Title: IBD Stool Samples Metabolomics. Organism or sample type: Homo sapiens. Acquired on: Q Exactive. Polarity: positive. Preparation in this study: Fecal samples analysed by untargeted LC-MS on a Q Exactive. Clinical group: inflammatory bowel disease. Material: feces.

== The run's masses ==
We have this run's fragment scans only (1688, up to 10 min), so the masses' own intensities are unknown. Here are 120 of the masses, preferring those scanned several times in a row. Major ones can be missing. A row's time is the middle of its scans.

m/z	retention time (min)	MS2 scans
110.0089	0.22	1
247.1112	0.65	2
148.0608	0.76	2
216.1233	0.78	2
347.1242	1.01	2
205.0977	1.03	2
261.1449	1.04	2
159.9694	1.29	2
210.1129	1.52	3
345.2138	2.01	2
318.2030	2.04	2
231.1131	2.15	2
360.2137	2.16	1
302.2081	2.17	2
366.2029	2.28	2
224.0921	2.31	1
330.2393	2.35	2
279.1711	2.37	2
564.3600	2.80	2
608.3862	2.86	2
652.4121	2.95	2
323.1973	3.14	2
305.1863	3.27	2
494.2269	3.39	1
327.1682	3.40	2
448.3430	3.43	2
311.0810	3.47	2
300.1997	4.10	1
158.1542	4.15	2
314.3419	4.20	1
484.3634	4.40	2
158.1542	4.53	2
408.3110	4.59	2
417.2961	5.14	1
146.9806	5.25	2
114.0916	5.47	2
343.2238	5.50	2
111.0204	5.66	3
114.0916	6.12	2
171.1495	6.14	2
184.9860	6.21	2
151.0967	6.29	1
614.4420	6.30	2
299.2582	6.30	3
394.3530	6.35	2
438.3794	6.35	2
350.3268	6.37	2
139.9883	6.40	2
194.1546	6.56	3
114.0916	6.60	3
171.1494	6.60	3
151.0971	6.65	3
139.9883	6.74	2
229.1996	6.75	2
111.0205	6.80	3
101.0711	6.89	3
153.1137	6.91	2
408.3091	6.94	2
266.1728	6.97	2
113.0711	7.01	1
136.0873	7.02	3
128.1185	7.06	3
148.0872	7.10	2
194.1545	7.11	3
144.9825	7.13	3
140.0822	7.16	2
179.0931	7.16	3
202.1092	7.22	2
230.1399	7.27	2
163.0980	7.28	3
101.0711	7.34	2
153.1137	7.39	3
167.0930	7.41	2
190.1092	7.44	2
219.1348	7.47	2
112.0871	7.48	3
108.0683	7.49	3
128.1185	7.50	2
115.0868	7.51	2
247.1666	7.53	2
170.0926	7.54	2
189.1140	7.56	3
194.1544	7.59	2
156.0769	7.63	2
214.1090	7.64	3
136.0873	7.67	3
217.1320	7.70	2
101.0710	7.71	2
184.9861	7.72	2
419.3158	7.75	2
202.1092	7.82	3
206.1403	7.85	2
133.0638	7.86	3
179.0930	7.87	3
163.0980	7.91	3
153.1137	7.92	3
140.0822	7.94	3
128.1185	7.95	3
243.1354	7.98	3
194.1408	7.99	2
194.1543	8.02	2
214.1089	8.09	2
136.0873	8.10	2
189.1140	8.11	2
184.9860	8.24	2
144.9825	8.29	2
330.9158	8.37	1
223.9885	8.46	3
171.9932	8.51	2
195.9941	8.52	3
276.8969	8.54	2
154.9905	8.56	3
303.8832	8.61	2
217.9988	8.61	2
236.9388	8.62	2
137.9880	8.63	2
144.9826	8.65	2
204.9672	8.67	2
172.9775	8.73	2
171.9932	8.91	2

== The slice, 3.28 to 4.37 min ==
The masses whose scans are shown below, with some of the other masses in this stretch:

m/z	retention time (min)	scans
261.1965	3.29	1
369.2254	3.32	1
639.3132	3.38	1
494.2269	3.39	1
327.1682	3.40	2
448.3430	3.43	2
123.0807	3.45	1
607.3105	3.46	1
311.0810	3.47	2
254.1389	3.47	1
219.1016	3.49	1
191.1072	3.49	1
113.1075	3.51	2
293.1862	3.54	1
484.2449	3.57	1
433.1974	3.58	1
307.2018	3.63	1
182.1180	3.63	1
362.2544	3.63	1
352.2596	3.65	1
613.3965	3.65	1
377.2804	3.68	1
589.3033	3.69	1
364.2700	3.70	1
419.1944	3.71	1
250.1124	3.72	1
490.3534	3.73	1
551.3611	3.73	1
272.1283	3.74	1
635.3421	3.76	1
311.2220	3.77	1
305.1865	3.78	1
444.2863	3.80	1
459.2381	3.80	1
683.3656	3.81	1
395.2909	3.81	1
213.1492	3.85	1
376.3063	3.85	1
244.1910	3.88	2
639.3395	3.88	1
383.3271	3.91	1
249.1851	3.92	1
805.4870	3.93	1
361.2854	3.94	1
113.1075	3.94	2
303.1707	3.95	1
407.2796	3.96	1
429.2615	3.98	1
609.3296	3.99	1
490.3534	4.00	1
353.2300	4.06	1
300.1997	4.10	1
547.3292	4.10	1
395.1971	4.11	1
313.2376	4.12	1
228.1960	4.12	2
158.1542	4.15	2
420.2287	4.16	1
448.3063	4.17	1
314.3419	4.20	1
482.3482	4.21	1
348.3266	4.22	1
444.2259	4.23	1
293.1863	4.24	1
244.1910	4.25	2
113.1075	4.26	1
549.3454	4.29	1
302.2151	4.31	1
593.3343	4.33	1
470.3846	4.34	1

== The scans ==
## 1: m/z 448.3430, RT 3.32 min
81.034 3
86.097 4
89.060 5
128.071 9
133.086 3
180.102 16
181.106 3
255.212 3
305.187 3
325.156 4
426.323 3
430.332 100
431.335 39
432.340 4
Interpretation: Composition C27H46NO4+; not identified further. Confidence 0.96. Class: Steroids and steroid derivatives.
Peaks: 128.071 C6H10NO2+ | 180.102 C10H14NO2+ | 430.332 C27H44NO3+

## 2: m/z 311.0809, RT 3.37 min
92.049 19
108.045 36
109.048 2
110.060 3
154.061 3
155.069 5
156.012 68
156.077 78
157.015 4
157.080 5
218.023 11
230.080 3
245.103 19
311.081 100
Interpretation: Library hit: Sulfadimethoxine; C12H14N4O4S; [M+H]+; c1(OC)cc(NS(=O)(=O)c2ccc(N)cc2)nc(OC)n1. Could also be Sulfadoxine (COc1ncnc(NS(=O)(=O)c2ccc(N)cc2)c1OC).
Peaks: 92.049 C6H6N+ | 108.045 C6H6NO+ | 110.060 C6H8NO+ | 154.061 C6H8N3O2+ | 156.012 C6H6NO2S+ | 156.077 C6H10N3O2+ | 218.023 C6H8N3O4S+ | 245.103 C12H13N4O2+ | 311.081 precursor

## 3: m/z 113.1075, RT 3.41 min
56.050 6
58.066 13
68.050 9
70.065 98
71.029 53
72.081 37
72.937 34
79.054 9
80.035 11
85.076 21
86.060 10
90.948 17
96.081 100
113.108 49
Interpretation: Composition C6H13N2+; not identified further. Confidence 1.00.
Peaks: 56.050 C3H6N+ | 58.066 C3H8N+ | 68.050 C4H6N+ | 70.065 C4H8N+ | 72.081 C4H10N+ | 85.076 C4H9N2+ | 96.081 C6H10N+ | 113.108 precursor

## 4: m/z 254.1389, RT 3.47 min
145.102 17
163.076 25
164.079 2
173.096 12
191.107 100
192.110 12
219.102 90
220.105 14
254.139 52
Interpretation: Composition C13H20NO4+; not identified further. Confidence 1.00.
Peaks: 145.102 C11H13+ | 163.076 C10H11O2+ | 173.096 C12H13O+ | 191.107 C12H15O2+ | 219.102 C13H15O3+ | 254.139 precursor

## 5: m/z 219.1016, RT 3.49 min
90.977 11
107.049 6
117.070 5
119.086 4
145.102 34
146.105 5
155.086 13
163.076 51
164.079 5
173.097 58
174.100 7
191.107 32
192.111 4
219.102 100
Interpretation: Composition C13H15O3+; not identified further. Confidence 1.00.
Peaks: 107.049 C7H7O+ | 117.070 C9H9+ | 119.086 C9H11+ | 145.102 C11H13+ | 155.086 C12H11+ | 163.076 C10H11O2+ | 173.097 C12H13O+ | 191.107 C12H15O2+ | 219.102 precursor

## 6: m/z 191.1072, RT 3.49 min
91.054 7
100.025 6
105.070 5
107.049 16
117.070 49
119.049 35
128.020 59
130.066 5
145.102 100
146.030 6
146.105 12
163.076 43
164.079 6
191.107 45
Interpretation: Composition C12H15O2+; not identified further. May be an in-source fragment. Confidence 1.00.
Peaks: 91.054 C7H7+ | 105.070 C8H9+ | 107.049 C7H7O+ | 117.070 C9H9+ | 119.049 C8H7O+ | 145.102 C11H13+ | 163.076 C10H11O2+ | 191.107 precursor

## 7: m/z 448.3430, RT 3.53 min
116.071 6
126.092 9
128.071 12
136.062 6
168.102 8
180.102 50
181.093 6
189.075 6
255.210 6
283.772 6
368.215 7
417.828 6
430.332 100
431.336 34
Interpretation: Composition C27H46NO4+; not identified further. Confidence 0.98. Class: Steroids and steroid derivatives.
Peaks: 116.071 C5H10NO2+ | 126.092 C7H12NO+ | 128.071 C6H10NO2+ | 168.102 C9H14NO2+ | 180.102 C10H14NO2+ | 430.332 C27H44NO3+

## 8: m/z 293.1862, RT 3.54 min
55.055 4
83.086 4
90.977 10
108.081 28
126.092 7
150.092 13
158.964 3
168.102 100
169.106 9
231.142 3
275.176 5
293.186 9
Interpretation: Composition C16H25N2O3+; not identified further. Confidence 0.98.
Peaks: 108.081 C7H10N+ | 126.092 C7H12NO+ | 150.092 C9H12NO+ | 168.102 C9H14NO2+ | 275.176 C16H23N2O2+ | 293.186 precursor

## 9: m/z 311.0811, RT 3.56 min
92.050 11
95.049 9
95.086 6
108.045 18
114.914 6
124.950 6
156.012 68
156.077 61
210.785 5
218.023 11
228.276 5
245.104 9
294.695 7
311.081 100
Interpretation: C12H14N4O4S, seen as [M+H]+. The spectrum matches Sulfadimethoxine, COc1cc(NS(=O)(=O)c2ccc(N)cc2)nc(OC)n1 (MSI level 2). Could also be Sulfadoxine (COc1ncnc(NS(=O)(=O)c2ccc(N)cc2)c1OC).
Peaks: 92.050 C6H6N+ | 108.045 C6H6NO+ | 156.012 C6H6NO2S+ | 156.077 C6H10N3O2+ | 218.023 C6H8N3O4S+ | 245.104 C12H13N4O2+ | 311.081 precursor

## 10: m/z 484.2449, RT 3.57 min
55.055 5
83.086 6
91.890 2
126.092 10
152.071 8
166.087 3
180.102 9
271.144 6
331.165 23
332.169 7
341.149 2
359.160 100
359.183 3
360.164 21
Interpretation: Composition C26H34N3O6+; not identified further. Confidence 0.98.
Peaks: 55.055 C4H7+ | 83.086 C6H11+ | 126.092 C7H12NO+ | 152.071 C8H10NO2+ | 180.102 C10H14NO2+ | 271.144 C16H19N2O2+ | 331.165 C18H23N2O4+ | 359.160 C19H23N2O5+

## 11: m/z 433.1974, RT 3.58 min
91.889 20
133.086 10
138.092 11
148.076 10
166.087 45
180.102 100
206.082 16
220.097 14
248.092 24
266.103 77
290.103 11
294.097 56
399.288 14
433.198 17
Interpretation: Composition C22H29N2O7+; not identified further. Confidence 0.98.
Peaks: 133.086 C6H13O3+ | 138.092 C8H12NO+ | 148.076 C9H10NO+ | 166.087 C9H12NO2+ | 180.102 C10H14NO2+ | 206.082 C11H12NO3+ | 220.097 C12H14NO3+ | 248.092 C13H14NO4+ | 266.103 C13H16NO5+ | 290.103 C15H16NO5+ | 294.097 C14H16NO6+ | 433.198 precursor

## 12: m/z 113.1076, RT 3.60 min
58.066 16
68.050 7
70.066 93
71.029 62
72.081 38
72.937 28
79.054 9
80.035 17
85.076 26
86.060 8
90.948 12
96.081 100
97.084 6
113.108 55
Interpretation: Composition C6H13N2+; not identified further. Confidence 1.00.
Peaks: 58.066 C3H8N+ | 68.050 C4H6N+ | 70.066 C4H8N+ | 72.081 C4H10N+ | 85.076 C4H9N2+ | 96.081 C6H10N+ | 113.108 precursor

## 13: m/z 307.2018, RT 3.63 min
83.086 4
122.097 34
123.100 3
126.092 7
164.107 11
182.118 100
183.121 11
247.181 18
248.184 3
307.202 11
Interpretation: Best ion formula, uncertain: C17H27N2O3+. Confidence 0.51.
Peaks: 122.097 C8H12N+ | 126.092 C7H12NO+ | 164.107 C10H14NO+ | 182.118 C10H16NO2+ | 247.181 C15H23N2O+ | 307.202 precursor

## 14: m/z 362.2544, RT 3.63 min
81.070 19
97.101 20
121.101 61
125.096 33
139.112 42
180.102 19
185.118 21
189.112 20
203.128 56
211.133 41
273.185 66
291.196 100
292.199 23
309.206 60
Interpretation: Likely formula C18H32O6 ([M+NH4]+, ion C18H36NO6+). Confidence 0.98.
Peaks: 81.070 C6H9+ | 97.101 C7H13+ | 121.101 C9H13+ | 125.096 C8H13O+ | 139.112 C9H15O+ | 180.102 C10H14NO2+ | 185.118 C10H17O3+ | 189.112 C9H17O4+ | 203.128 C10H19O4+ | 273.185 C18H25O2+ | 291.196 C18H27O3+ | 309.206 C18H29O4+
Structure candidates for C18H32O6 [M+NH4]+, most likely first: delta14-10-PhytoF, CCC(O)C=CC1OC(C(O)CCCCCCCC(=O)O)CC1O 15% | delta14-9-PhytoF, CCC(O)C=CC(O)C1CC(O)C(CCCCCCCC(=O)O)O1 7% | FA 18:2+4O, CCC(O)C1CC(O)C(C=CC(O)CCCCCCCC(=O)O)O1 4% | 9-hydroxy-10-oxooctadecanedioic acid, O=C(O)CCCCCCCC(=O)C(O)CCCCCCCC(=O)O 3% | other 71%

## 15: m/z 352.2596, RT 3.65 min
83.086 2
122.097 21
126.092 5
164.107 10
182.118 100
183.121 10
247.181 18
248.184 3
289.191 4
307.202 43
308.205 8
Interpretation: Best ion formula, uncertain: C19H34N3O3+. Confidence 0.82.
Peaks: 122.097 C8H12N+ | 126.092 C7H12NO+ | 164.107 C10H14NO+ | 182.118 C10H16NO2+ | 247.181 C15H23N2O+ | 289.191 C17H25N2O2+ | 307.202 C17H27N2O3+

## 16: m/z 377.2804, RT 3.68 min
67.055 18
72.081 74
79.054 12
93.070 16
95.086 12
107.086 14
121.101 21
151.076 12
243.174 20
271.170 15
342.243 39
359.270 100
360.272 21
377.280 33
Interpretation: Likely formula C22H36N2O3 ([M+H]+, ion C22H37N2O3+). Confidence 0.93.
Peaks: 67.055 C5H7+ | 72.081 C4H10N+ | 79.054 C6H7+ | 93.070 C7H9+ | 95.086 C7H11+ | 107.086 C8H11+ | 121.101 C9H13+ | 151.076 C9H11O2+ | 243.174 C17H23O+ | 342.243 C22H32NO2+ | 359.270 C22H35N2O2+ | 377.280 precursor

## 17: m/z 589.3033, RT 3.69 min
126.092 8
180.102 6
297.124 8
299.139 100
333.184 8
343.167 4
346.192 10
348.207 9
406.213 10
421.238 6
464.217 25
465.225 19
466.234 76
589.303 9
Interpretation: Likely formula C33H40N4O6 ([M+H]+, ion C33H41N4O6+). Confidence 0.93. Class: Tetrapyrroles and derivatives.
Peaks: 126.092 C7H12NO+ | 180.102 C10H14NO2+ | 297.124 C17H17N2O3+ | 299.139 C17H19N2O3+ | 343.167 C19H23N2O4+ | 346.192 C22H24N3O+ | 348.207 C22H26N3O+ | 406.213 C24H28N3O3+ | 421.238 C27H33O4+ | 466.234 C26H32N3O5+ | 589.303 precursor

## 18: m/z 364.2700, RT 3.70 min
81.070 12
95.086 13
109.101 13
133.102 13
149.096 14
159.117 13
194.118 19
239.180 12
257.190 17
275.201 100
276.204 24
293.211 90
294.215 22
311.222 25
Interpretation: Likely formula C18H34O6 ([M+NH4]+, ion C18H38NO6+). Confidence 0.96.
Peaks: 81.070 C6H9+ | 95.086 C7H11+ | 109.101 C8H13+ | 133.102 C10H13+ | 149.096 C10H13O+ | 159.117 C12H15+ | 194.118 C11H16NO2+ | 275.201 C18H27O2+ | 293.211 C18H29O3+ | 311.222 C18H31O4+
Structure candidates for C18H34O6 [M+NH4]+, most likely first: Phloionic acid, O=C(O)CCCCCCCC(O)C(O)CCCCCCCC(=O)O 46% | other 54%

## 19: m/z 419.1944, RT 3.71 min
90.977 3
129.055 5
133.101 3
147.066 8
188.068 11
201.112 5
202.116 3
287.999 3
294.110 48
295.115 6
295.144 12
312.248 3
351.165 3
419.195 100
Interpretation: Composition C23H28N2NaO4+; not identified further. This ion alone may not settle the call. Confidence 0.95.
Peaks: 129.055 C6H9O3+ | 133.101 C10H13+ | 147.066 C6H11O4+ | 188.068 C9H11NNaO2+ | 201.112 C10H17O4+ | 294.110 C16H17NNaO3+ | 295.144 C18H19N2O2+ | 419.195 precursor

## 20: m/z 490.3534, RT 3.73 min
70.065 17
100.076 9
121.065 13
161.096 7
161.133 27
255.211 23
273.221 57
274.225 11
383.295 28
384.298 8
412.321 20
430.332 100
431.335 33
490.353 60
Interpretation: Likely formula C29H47NO5 ([M+H]+, ion C29H48NO5+). Confidence 0.93. Class: Steroids and steroid derivatives.
Peaks: 70.065 C4H8N+ | 100.076 C5H10NO+ | 121.065 C8H9O+ | 161.096 C11H13O+ | 161.133 C12H17+ | 255.211 C19H27+ | 273.221 C19H29O+ | 383.295 C26H39O2+ | 412.321 C27H42NO2+ | 430.332 C27H44NO3+ | 490.353 precursor
Structure candidates for C29H47NO5 [M+H]+, most likely first: CC(=O)OC1CC(CO)CNC12OC1CC3C4CCC5CC(O)CCC5(C)C4CCC3(C)C1C2C (in silico) 15% | CC(=O)OC1CCC2(C)C(CCC3C2CCC2(C)C3CC3OC4(NCC(CO)CC4O)C(C)C32)C1 (in silico) 3% | other 82%

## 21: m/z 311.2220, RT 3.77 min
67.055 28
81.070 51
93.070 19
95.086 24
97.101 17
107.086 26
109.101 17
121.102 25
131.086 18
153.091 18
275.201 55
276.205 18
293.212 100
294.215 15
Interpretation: Comes out with scan 18, and together they fit one molecule, C18H34O6, as [M+NH4]+ there and [M+H-2H2O]+ here. That would make the ion C18H31O4+.
Peaks: 67.055 C5H7+ | 81.070 C6H9+ | 93.070 C7H9+ | 95.086 C7H11+ | 97.101 C7H13+ | 107.086 C8H11+ | 109.101 C8H13+ | 121.102 C9H13+ | 131.086 C10H11+ | 153.091 C9H13O2+ | 275.201 C18H27O2+ | 293.212 C18H29O3+

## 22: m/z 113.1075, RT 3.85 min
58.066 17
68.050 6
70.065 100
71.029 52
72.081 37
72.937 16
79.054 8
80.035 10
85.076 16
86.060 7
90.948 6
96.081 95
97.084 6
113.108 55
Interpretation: Composition C6H13N2+; not identified further. Confidence 1.00.
Peaks: 58.066 C3H8N+ | 68.050 C4H6N+ | 70.065 C4H8N+ | 72.081 C4H10N+ | 85.076 C4H9N2+ | 96.081 C6H10N+ | 113.108 precursor

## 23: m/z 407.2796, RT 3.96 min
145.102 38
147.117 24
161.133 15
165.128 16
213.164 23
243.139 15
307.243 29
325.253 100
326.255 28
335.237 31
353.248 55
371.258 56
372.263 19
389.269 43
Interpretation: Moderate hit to 3-alpha-7-beta-12-keto, CC(CCC(=O)O)C1CCC2C3C(O)CC4CC(O)CCC4(C)C3CC(=O)C12C; C24H38O5 as [M+H]+. The formula is firmer than the structure.
Peaks: 145.102 C11H13+ | 147.117 C11H15+ | 161.133 C12H17+ | 213.164 C16H21+ | 307.243 C23H31+ | 325.253 C23H33O+ | 335.237 C24H31O+ | 353.248 C24H33O2+ | 371.258 C24H35O3+ | 389.269 C24H37O4+

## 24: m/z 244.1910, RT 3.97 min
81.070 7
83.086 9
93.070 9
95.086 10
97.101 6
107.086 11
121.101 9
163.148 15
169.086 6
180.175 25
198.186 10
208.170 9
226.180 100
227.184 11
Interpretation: Likely formula C13H25NO3 ([M+H]+, ion C13H26NO3+). Confidence 0.96.
Peaks: 81.070 C6H9+ | 83.086 C6H11+ | 93.070 C7H9+ | 95.086 C7H11+ | 97.101 C7H13+ | 107.086 C8H11+ | 121.101 C9H13+ | 163.148 C12H19+ | 180.175 C12H22N+ | 198.186 C12H24NO+ | 208.170 C13H22NO+ | 226.180 C13H24NO2+
Structure candidates for C13H25NO3 [M+H]+, most likely first: 13-amino-13-oxotridecanoic acid, NC(=O)CCCCCCCCCCCC(=O)O (in silico) 21% | other 79%

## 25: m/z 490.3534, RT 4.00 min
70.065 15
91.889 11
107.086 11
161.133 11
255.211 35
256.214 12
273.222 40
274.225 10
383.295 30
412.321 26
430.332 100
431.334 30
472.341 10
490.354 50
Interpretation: Composition C29H48NO5+; not identified further. Confidence 1.00.
Peaks: 70.065 C4H8N+ | 107.086 C8H11+ | 161.133 C12H17+ | 255.211 C19H27+ | 273.222 C19H29O+ | 383.295 C26H39O2+ | 412.321 C27H42NO2+ | 430.332 C27H44NO3+ | 490.354 precursor

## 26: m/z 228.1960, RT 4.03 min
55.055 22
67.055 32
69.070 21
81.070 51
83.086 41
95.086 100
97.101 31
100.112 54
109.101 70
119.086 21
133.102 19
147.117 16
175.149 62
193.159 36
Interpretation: Composition C13H26NO2+; not identified further. Confidence 1.00.
Peaks: 55.055 C4H7+ | 67.055 C5H7+ | 69.070 C5H9+ | 81.070 C6H9+ | 83.086 C6H11+ | 95.086 C7H11+ | 97.101 C7H13+ | 100.112 C6H14N+ | 109.101 C8H13+ | 119.086 C9H11+ | 133.102 C10H13+ | 147.117 C11H15+ | 175.149 C13H19+ | 193.159 C13H21O+

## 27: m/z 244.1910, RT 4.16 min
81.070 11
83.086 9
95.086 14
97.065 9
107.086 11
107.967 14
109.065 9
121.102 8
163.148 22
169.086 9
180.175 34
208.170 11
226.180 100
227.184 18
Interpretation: Likely formula C13H25NO3 ([M+H]+, ion C13H26NO3+). Confidence 0.94.
Peaks: 81.070 C6H9+ | 83.086 C6H11+ | 95.086 C7H11+ | 97.065 C6H9O+ | 107.086 C8H11+ | 109.065 C7H9O+ | 121.102 C9H13+ | 163.148 C12H19+ | 180.175 C12H22N+ | 208.170 C13H22NO+ | 226.180 C13H24NO2+
Structure candidates for C13H25NO3 [M+H]+, most likely first: 13-amino-13-oxotridecanoic acid, NC(=O)CCCCCCCCCCCC(=O)O (in silico) 21% | other 79%

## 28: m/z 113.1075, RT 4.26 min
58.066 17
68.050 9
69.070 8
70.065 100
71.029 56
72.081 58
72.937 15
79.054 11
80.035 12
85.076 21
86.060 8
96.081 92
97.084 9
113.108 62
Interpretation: Composition C6H13N2+; not identified further. Confidence 1.00.
Peaks: 58.066 C3H8N+ | 68.050 C4H6N+ | 69.070 C5H9+ | 70.065 C4H8N+ | 72.081 C4H10N+ | 85.076 C4H9N2+ | 96.081 C6H10N+ | 113.108 precursor

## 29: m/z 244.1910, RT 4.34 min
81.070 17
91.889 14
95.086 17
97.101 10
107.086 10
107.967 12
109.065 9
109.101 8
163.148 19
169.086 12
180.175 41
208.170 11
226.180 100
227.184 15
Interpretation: Likely formula C13H25NO3 ([M+H]+, ion C13H26NO3+). Confidence 0.93.
Peaks: 81.070 C6H9+ | 95.086 C7H11+ | 97.101 C7H13+ | 107.086 C8H11+ | 109.065 C7H9O+ | 109.101 C8H13+ | 163.148 C12H19+ | 180.175 C12H22N+ | 208.170 C13H22NO+ | 226.180 C13H24NO2+
Structure candidates for C13H25NO3 [M+H]+, most likely first: 13-amino-13-oxotridecanoic acid, NC(=O)CCCCCCCCCCCC(=O)O (in silico) 21% | other 79%

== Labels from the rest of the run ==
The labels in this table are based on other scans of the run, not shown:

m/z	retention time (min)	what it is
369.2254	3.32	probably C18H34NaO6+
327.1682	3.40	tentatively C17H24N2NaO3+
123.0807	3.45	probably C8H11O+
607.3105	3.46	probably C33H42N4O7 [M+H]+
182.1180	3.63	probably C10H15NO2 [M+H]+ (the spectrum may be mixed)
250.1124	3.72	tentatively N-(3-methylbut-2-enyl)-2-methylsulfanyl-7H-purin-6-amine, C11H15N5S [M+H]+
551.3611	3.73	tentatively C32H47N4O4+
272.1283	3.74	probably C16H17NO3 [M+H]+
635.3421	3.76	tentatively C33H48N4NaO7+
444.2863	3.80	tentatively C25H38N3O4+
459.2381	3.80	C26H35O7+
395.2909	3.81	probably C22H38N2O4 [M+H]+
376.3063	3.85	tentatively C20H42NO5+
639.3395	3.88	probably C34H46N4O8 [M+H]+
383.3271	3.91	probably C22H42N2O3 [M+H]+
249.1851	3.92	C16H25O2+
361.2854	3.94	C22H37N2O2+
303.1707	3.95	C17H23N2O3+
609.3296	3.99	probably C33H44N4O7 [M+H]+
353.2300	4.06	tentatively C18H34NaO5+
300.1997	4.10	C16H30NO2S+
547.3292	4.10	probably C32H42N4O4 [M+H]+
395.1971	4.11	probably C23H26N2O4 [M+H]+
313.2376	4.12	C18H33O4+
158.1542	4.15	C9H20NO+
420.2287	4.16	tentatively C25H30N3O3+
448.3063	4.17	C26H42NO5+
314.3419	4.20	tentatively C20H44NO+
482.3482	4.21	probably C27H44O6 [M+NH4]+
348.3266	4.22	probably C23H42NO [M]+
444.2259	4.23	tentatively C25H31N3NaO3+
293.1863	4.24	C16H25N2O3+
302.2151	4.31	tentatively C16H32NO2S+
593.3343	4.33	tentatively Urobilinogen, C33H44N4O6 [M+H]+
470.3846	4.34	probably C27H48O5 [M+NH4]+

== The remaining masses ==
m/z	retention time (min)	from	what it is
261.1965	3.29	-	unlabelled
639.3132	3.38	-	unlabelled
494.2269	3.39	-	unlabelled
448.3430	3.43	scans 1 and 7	C27H46NO4+
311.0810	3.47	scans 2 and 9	putatively Sulfadimethoxine or an isomer, C12H14N4O4S [M+H]+, often an added standard
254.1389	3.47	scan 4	C13H20NO4+
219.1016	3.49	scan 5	C13H15O3+
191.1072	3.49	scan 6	C12H15O2+
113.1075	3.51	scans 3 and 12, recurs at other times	C6H13N2+ (perhaps background, or a peak's tail)
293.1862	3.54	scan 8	C16H25N2O3+
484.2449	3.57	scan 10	C26H34N3O6+
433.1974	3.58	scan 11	C22H29N2O7+
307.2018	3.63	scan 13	tentatively C17H27N2O3+
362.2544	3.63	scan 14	probably C18H32O6 [M+NH4]+
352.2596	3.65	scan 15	tentatively C19H34N3O3+
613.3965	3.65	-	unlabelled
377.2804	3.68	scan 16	probably C22H36N2O3 [M+H]+
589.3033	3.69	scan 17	probably C33H40N4O6 [M+H]+
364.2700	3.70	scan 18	probably C18H34O6 [M+NH4]+
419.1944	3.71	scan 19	probably C23H28N2NaO4+
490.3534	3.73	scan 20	probably C29H47NO5 [M+H]+
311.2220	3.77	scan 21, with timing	probably [M+H-2H2O]+ of the molecule that gives 364.2700 (C18H34O6)
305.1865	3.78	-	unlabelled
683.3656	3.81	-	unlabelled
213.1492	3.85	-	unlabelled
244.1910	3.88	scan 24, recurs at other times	probably C13H25NO3 [M+H]+ (perhaps background, or a peak's tail)
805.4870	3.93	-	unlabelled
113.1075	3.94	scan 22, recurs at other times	C6H13N2+ (perhaps background, or a peak's tail)
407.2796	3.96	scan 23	tentatively 3-alpha-7-beta-12-keto or an isomer, C24H38O5 [M+H]+
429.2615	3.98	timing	probably [M+Na]+ of the molecule that gives 407.2796 (tentatively 3-alpha-7-beta-12-keto or an isomer)
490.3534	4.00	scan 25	C29H48NO5+
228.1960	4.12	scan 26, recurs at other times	C13H26NO2+ (perhaps background, or a peak's tail)
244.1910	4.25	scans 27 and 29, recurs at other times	probably C13H25NO3 [M+H]+ (perhaps background, or a peak's tail)
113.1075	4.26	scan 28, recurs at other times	C6H13N2+ (perhaps background, or a peak's tail)
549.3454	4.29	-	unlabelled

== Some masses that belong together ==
- At 3.70 min, 2 masses probably come from one molecule, C18H34O6: 364.2700 [M+NH4]+ and 311.2220 [M+H-2H2O]+.
- At 3.96 min, 2 masses probably come from one molecule, tentatively 3-alpha-7-beta-12-keto or an isomer (C24H38O5): 407.2796 [M+H]+ and 429.2615 [M+Na]+.